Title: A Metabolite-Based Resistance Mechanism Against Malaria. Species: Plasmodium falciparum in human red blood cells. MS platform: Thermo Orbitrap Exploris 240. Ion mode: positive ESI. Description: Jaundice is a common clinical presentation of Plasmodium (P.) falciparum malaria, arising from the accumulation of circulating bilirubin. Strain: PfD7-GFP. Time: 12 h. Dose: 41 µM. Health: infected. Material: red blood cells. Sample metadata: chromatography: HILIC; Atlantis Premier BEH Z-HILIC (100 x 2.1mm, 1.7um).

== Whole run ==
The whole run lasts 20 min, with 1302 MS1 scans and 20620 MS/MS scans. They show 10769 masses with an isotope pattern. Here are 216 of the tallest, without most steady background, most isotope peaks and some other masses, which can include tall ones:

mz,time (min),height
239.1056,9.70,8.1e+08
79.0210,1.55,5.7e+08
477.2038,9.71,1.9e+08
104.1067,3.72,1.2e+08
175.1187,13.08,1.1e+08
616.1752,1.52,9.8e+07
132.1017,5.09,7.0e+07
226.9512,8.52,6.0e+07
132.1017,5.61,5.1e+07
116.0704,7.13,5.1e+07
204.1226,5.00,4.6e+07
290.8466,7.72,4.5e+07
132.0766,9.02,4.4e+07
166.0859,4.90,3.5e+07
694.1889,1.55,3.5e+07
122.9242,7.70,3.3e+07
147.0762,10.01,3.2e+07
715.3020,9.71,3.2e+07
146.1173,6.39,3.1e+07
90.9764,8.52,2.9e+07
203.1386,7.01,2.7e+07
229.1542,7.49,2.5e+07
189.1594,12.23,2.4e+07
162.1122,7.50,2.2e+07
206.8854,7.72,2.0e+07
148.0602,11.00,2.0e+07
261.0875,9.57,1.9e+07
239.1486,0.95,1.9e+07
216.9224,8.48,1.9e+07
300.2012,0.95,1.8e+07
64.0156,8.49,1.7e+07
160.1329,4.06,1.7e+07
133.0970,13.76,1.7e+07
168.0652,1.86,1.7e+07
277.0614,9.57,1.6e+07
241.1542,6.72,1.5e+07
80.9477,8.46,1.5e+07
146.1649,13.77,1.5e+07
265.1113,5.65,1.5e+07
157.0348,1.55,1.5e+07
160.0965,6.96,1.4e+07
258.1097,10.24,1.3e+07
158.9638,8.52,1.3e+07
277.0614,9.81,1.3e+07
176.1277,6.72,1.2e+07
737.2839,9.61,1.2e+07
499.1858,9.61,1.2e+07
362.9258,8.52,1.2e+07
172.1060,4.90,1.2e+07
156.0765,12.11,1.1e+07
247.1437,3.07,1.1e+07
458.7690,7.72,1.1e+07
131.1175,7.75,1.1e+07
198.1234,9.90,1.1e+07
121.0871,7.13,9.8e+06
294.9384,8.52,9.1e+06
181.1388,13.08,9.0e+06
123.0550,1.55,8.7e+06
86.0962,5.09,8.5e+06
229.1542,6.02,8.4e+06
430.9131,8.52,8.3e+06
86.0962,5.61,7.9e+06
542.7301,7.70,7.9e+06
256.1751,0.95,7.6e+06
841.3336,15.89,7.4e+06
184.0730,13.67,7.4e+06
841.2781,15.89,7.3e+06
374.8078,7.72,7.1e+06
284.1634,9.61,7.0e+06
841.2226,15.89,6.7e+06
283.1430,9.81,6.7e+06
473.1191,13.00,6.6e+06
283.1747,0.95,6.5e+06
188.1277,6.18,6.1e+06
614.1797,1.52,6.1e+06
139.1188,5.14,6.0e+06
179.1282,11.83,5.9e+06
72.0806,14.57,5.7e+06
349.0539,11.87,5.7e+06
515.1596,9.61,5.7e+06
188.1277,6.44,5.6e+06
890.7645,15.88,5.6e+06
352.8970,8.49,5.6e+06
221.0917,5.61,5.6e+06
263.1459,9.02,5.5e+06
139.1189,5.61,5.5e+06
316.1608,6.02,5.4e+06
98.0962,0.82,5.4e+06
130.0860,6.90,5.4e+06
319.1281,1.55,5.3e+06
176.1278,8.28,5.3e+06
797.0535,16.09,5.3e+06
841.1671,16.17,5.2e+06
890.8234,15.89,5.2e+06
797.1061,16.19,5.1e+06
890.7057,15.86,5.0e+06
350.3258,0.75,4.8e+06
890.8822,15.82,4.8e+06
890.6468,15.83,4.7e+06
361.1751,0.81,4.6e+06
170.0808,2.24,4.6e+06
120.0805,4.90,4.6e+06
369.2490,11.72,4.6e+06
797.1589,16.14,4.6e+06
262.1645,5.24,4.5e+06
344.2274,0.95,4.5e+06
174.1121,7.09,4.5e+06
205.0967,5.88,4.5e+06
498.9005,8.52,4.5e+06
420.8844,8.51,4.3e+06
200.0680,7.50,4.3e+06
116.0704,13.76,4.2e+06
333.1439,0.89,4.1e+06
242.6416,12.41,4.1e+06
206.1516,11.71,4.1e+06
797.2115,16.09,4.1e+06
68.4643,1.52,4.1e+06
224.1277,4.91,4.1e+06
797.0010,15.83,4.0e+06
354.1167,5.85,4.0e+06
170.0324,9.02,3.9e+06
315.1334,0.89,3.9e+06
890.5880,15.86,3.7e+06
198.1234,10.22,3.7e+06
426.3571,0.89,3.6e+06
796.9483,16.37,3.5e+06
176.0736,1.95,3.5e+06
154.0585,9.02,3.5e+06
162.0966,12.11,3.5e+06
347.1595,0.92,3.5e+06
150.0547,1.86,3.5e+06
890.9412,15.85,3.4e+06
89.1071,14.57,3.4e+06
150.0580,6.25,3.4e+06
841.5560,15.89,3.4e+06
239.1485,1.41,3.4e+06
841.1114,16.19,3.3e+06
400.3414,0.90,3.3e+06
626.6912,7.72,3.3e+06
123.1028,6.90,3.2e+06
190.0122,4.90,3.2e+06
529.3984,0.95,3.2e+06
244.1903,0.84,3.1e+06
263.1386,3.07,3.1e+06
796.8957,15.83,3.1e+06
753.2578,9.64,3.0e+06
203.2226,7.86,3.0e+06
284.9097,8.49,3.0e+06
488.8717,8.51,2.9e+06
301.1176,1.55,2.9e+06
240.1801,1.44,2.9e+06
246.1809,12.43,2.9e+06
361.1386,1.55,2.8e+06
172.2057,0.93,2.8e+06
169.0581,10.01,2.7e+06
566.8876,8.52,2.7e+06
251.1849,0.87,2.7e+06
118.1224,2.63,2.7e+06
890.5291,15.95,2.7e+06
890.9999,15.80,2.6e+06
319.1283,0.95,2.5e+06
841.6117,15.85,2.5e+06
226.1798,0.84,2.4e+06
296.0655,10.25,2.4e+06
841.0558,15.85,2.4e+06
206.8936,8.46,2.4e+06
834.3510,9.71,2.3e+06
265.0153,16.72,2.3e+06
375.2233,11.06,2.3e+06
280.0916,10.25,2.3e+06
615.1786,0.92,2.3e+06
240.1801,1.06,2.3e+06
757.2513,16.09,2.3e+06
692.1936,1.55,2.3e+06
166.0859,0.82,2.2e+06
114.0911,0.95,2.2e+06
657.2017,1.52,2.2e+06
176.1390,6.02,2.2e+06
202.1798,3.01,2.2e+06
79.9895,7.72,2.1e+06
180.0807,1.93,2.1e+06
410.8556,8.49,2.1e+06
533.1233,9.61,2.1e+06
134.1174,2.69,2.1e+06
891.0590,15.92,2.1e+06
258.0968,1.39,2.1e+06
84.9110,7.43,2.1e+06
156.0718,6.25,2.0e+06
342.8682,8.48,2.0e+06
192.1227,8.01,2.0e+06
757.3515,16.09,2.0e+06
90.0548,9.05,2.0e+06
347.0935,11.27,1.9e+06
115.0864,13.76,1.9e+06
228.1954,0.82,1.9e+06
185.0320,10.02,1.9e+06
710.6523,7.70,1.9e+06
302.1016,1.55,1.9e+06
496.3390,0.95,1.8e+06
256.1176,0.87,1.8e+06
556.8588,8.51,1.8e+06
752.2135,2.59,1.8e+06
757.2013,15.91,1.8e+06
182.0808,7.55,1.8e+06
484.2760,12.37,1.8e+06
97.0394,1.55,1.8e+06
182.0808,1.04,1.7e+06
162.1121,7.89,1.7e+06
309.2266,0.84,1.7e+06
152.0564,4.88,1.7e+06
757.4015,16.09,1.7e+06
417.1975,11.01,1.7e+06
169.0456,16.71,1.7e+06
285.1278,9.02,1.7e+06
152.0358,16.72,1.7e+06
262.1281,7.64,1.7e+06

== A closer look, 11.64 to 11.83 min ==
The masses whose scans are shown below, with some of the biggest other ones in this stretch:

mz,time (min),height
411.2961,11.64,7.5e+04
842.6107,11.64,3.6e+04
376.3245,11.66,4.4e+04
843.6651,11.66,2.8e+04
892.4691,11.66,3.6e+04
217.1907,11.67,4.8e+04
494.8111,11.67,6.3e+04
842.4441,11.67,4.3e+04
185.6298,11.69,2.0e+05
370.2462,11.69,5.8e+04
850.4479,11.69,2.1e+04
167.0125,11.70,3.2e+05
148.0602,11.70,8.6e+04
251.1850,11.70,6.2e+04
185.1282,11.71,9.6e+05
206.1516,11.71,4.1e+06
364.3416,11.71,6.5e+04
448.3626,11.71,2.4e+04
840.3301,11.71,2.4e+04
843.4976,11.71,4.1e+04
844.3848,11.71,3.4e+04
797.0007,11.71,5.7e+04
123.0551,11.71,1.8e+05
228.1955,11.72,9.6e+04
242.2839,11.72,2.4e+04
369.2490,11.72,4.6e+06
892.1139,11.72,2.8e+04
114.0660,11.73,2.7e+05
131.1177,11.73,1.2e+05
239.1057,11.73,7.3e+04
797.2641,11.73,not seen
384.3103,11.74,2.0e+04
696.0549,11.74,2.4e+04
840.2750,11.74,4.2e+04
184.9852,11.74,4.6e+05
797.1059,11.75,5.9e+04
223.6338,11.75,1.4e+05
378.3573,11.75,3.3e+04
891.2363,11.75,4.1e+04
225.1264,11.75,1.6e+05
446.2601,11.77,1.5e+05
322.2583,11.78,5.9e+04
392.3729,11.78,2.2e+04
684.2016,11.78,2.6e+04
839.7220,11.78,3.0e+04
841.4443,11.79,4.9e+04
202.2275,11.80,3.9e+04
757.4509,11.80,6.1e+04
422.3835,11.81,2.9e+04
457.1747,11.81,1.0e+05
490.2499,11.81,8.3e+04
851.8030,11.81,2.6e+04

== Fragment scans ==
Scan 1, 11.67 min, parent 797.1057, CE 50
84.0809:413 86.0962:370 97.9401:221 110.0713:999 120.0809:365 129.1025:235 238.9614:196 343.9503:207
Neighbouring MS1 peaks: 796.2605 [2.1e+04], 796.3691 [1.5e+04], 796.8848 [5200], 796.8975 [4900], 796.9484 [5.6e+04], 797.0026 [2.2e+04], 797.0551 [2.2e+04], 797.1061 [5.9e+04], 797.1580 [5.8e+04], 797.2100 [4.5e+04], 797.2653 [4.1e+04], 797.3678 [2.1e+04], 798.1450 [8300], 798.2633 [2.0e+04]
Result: Low-mass fragments fit 129.1025 C6H13N2O+, 120.0809 C8H10N+, 110.0713 C5H8N3+, 86.0962 C5H12N+, 84.0809 C5H10N+. Often a marker: 120.0809 (phenylalanine immonium), 110.0713 (histidine immonium), 86.0962 (leucine or isoleucine immonium); isomers are possible. No confident formula. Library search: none. The spectrum may be mixed.

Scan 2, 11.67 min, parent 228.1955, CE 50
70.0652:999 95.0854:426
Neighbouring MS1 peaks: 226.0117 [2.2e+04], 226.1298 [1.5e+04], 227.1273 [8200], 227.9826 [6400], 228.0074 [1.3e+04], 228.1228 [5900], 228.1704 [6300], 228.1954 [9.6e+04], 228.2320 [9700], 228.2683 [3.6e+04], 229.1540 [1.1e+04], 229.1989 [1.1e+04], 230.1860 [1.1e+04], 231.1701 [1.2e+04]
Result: The ion is C13H26NO2+. A better scan would help confirm this.
Peaks: m/z 70.0652 C4H8N+; m/z 95.0854 C7H11+

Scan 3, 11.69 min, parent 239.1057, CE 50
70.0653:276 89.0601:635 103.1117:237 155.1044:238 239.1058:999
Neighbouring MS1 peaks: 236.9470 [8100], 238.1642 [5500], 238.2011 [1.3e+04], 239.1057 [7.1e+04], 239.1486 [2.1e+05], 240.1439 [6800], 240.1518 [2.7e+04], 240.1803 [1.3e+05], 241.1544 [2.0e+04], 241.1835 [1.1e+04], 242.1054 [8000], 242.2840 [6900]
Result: Ion formula probably C8H19N2O4S+. The spectrum may be mixed.
Possible structures for C8H18N2O4S [M+H]+ (probability): 4-(2-Hydroxyethyl)-1-piperazineethanesulfonic acid, O=S(=O)(O)CCN1CCN(CCO)CC1 42%; not listed 58%
Peaks: m/z 70.0653 C4H8N+; m/z 89.0601 C4H9O2+; m/z 103.1117 C6H15O+; m/z 239.1058 C8H19N2O4S+ precursor

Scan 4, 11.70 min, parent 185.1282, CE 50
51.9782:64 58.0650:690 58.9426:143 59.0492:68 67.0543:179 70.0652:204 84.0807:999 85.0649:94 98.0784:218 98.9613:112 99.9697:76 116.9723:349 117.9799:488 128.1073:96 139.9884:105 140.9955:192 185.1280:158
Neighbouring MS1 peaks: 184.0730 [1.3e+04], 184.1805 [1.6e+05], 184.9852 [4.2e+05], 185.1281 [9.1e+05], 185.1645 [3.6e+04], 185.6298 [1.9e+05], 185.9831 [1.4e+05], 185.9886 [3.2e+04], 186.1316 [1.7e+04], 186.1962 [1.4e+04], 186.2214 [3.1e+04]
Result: Likely multiply charged ion. Another ion of the same compound would help confirm this.

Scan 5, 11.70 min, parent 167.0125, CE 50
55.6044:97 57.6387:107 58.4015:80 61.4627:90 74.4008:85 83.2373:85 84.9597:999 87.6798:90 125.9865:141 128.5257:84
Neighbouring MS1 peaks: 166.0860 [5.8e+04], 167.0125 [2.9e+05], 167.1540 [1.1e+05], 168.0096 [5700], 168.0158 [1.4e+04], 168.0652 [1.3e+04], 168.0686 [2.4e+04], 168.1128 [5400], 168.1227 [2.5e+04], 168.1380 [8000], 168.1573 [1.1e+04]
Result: Likely calcium adduct ion: CaC5H7N2O2+. A better scan would help confirm this.

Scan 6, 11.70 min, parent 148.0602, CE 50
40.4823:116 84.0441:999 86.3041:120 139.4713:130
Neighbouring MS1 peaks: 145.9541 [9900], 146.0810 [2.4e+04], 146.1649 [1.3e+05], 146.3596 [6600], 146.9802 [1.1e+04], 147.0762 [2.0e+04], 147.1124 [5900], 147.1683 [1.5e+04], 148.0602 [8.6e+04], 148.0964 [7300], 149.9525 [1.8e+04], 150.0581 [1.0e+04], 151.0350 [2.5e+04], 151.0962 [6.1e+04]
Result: C5H10NO4+; most likely C5H9NO4 as [M+H]+. No structure assigned. A better scan would help confirm this.
Possible structures for C5H9NO4 [M+H]+ (probability): glutamic acid, NC(CCC(=O)O)C(=O)O 44%; 4-Hydroxyglutamate semialdehyde, NC(CC(O)C=O)C(=O)O 6%; not listed 50%
Peaks: m/z 84.0441 C4H6NO+ (CH2O2 + H2O lost)

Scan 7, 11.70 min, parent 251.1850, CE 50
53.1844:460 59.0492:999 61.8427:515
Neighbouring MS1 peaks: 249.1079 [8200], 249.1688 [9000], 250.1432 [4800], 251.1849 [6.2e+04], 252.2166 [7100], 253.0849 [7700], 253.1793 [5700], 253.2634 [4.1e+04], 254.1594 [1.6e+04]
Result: Ion formula probably C12H27O5+. A better scan would help confirm this.
Possible structures for C12H26O5 [M+H]+ (probability): Tetrapropylene glycol, CC(O)COC(C)COC(C)COC(C)CO 19%; not listed 81%
Peaks: m/z 59.0492 C3H7O+

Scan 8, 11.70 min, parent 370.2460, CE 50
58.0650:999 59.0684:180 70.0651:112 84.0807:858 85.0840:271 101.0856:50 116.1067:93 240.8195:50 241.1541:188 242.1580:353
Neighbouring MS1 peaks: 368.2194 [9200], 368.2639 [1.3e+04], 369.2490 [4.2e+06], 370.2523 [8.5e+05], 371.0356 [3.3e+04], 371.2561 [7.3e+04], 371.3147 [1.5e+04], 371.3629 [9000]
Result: Low-mass fragments fit 116.1067 C6H14NO+, 84.0807 C5H10N+, 70.0651 C4H8N+, 58.0650 C3H8N+. Often a marker: 84.0807 (lysine or pipecolate immonium); isomers are possible. No confident formula. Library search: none. The spectrum may be mixed.

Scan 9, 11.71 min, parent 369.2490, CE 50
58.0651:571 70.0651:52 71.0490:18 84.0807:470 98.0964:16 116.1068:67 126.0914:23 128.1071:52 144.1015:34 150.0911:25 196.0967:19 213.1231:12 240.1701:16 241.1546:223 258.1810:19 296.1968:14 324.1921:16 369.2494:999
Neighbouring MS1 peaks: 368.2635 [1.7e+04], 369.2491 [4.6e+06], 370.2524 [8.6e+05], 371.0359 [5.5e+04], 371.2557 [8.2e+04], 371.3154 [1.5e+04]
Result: Ion formula probably C18H33N4O4+.
Peaks: m/z 58.0651 C3H8N+; m/z 70.0651 C4H8N+; m/z 84.0807 C5H10N+; m/z 116.1068 C6H14NO+; m/z 128.1071 C7H14NO+; m/z 144.1015 C7H14NO2+; m/z 150.0911 C9H12NO+; m/z 241.1546 C12H21N2O3+; m/z 369.2494 C18H33N4O4+ precursor

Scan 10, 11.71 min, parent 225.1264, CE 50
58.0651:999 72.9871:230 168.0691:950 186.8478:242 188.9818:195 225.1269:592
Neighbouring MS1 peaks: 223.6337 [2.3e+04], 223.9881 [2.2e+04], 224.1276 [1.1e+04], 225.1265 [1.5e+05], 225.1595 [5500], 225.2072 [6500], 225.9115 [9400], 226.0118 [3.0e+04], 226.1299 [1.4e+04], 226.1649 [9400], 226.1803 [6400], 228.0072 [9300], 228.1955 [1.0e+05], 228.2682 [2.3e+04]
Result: Ion formula probably C8H21N2O3S+.
Peaks: m/z 58.0651 C3H8N+; m/z 168.0691 C5H14NO3S+ (C3H7N lost); m/z 225.1269 C8H21N2O3S+ precursor

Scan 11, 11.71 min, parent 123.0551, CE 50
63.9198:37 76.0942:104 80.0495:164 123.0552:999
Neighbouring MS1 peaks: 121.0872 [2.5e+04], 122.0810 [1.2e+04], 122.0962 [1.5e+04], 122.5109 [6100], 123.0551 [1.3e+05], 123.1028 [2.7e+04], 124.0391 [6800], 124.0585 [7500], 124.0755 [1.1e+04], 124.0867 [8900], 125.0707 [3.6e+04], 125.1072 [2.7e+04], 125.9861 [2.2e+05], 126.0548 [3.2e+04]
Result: C6H7N2O+; most likely C6H6N2O as [M+H]+. No structure assigned.
Possible structures for C6H6N2O [M+H]+ (probability): Nicotinamide, NC(=O)c1cccnc1 43%; 4H-pyrrolo[1,2-e][1,2,5]oxadiazine, C1=NOc2cccn2C1 15%; Isonicotinamide, NC(=O)c1ccncc1 9%; not listed 33%
Peaks: m/z 80.0495 C5H6N+ (HNCO lost); m/z 123.0552 C6H7N2O+ precursor

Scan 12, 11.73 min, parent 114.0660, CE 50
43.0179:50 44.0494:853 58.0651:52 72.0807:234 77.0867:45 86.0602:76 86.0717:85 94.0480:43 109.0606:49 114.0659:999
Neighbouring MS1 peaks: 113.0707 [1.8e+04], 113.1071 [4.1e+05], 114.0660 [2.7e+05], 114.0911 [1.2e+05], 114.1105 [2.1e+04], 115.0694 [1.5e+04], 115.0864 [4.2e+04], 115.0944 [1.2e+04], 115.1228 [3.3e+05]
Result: [M+H]+ of C4H7N3O, probably Creatinine, CN1CC(=O)NC1=N.
Possible structures for C4H7N3O [M+H]+ (probability): Creatinine, CN1CC(=O)NC1=N 87%; not listed 13%
Peaks: m/z 43.0179 C2H3O+ (C2H5N3 lost); m/z 44.0494 C2H6N+ (C2H2N2O lost); m/z 58.0651 C3H8N+ (CN2O lost); m/z 86.0717 C3H8N3+ (CO lost); m/z 114.0659 C4H8N3O+ precursor

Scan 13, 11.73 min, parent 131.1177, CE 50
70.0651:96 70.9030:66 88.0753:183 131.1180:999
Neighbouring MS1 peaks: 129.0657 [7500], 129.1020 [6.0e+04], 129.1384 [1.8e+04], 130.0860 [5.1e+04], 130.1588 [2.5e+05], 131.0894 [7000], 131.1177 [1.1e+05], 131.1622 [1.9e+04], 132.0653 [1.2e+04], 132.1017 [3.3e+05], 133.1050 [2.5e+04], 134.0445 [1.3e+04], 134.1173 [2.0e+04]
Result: C6H15N2O+; most likely C6H14N2O as [M+H]+. No structure assigned.
Possible structures for C6H14N2O [M+H]+ (probability): 1-Piperazineethanol, OCCN1CCNCC1 15%; not listed 85%
Peaks: m/z 70.0651 C4H8N+ (C2H7NO lost); m/z 88.0753 C4H10NO+ (C2H5N lost); m/z 131.1180 C6H15N2O+ precursor

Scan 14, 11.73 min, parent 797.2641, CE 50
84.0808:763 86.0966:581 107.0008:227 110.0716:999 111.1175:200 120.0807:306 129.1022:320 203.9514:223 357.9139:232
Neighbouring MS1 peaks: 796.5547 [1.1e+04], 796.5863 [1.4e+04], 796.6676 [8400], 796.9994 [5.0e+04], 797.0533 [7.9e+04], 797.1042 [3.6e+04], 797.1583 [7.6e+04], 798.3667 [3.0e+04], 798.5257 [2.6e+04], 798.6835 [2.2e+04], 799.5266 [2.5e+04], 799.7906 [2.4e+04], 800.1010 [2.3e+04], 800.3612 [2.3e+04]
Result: Low-mass fragments fit 129.1022 C6H13N2O+, 120.0807 C8H10N+, 110.0716 C5H8N3+, 86.0966 C5H12N+, 84.0808 C5H10N+. Often a marker: 120.0807 (phenylalanine immonium), 110.0716 (histidine immonium), 86.0966 (leucine or isoleucine immonium); isomers are possible. No confident formula. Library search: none.

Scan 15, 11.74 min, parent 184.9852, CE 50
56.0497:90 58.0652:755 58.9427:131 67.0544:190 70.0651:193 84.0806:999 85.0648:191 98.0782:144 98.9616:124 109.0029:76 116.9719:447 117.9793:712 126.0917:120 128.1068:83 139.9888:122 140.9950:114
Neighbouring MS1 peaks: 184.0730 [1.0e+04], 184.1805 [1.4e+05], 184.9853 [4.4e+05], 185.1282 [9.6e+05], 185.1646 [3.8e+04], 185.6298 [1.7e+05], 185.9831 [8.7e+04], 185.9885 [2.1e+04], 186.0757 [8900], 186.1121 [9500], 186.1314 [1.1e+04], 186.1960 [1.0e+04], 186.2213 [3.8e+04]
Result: Likely inorganic or metal-containing ion. A better scan would help confirm this. The spectrum may be mixed.

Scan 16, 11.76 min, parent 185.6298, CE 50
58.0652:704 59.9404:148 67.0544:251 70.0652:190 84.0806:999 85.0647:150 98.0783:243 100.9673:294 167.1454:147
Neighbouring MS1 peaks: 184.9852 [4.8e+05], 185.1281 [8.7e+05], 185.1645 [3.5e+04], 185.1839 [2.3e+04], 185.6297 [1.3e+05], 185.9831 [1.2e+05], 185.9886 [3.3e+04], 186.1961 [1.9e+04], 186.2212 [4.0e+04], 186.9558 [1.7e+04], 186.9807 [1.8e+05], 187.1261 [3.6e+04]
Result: No confident formula. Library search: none. The spectrum may be mixed.

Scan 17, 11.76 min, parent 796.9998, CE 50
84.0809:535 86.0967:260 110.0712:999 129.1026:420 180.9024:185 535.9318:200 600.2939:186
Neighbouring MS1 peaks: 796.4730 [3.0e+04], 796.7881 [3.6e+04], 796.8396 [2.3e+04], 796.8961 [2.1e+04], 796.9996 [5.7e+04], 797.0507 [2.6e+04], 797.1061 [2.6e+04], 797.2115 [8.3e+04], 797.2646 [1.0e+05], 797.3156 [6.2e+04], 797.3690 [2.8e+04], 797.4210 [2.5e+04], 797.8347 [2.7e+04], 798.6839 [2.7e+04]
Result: Low-mass fragments fit 129.1026 C6H13N2O+, 110.0712 C5H8N3+, 86.0967 C5H12N+, 84.0809 C5H10N+. Often a marker: 110.0712 (histidine immonium), 86.0967 (leucine or isoleucine immonium), 84.0809 (lysine or pipecolate immonium); isomers are possible. No confident formula. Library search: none. The spectrum may be mixed.

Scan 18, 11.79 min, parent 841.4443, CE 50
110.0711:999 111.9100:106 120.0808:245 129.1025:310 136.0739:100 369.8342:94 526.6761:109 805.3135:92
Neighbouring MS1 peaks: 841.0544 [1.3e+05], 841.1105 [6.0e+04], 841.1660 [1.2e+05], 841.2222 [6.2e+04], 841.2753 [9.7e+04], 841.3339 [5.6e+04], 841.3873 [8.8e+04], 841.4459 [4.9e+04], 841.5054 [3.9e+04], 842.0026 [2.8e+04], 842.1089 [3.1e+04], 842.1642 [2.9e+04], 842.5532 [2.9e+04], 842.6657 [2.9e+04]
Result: Low-mass fragments fit 129.1025 C6H13N2O+, 120.0808 C8H10N+, 110.0711 C5H8N3+. Often a marker: 120.0808 (phenylalanine immonium), 110.0711 (histidine immonium); isomers are possible. No confident formula. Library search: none. The spectrum may be mixed.

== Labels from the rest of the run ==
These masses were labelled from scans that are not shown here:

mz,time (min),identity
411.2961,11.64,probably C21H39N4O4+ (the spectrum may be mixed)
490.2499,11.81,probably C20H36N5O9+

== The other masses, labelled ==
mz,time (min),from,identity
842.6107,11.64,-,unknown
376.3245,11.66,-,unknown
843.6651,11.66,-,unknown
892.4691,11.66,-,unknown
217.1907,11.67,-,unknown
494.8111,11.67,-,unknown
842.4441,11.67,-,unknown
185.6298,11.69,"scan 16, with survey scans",probably an isotope peak of 185.1282
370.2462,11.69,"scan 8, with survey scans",probably an isotope peak of 369.2490
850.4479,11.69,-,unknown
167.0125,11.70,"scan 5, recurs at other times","probably a calcium adduct ion (perhaps background, or a peak's tail)"
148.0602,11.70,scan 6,probably C5H9NO4 [M+H]+
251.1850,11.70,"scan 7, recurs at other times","tentatively C12H27O5+ (perhaps background, or a peak's tail)"
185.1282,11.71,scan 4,probably a multiply charged ion
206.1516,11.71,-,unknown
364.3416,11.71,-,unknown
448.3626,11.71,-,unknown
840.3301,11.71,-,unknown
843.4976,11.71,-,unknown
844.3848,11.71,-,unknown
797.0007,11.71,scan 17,unknown
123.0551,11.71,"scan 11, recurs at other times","probably C6H6N2O [M+H]+ (perhaps background, or a peak's tail)"
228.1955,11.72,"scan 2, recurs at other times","probably C13H26NO2+ (perhaps background, or a peak's tail)"
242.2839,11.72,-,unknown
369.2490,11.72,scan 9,tentatively C18H33N4O4+
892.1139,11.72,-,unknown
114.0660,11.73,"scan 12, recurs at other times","likely Creatinine, C4H7N3O [M+H]+ (perhaps background, or a peak's tail)"
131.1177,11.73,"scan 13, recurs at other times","probably C6H14N2O [M+H]+ (perhaps background, or a peak's tail)"
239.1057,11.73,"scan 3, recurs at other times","tentatively C8H19N2O4S+ (the spectrum may be mixed) (perhaps background, or a peak's tail)"
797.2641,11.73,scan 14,unknown
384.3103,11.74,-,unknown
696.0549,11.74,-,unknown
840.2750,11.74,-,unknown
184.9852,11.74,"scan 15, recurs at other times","probably an inorganic or metal-containing ion (perhaps background, or a peak's tail)"
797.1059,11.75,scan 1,unknown
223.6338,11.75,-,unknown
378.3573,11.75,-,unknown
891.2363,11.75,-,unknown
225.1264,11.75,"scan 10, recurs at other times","tentatively C8H21N2O3S+ (perhaps background, or a peak's tail)"
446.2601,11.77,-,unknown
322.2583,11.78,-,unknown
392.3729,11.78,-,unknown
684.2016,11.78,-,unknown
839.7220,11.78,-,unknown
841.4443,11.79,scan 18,unknown
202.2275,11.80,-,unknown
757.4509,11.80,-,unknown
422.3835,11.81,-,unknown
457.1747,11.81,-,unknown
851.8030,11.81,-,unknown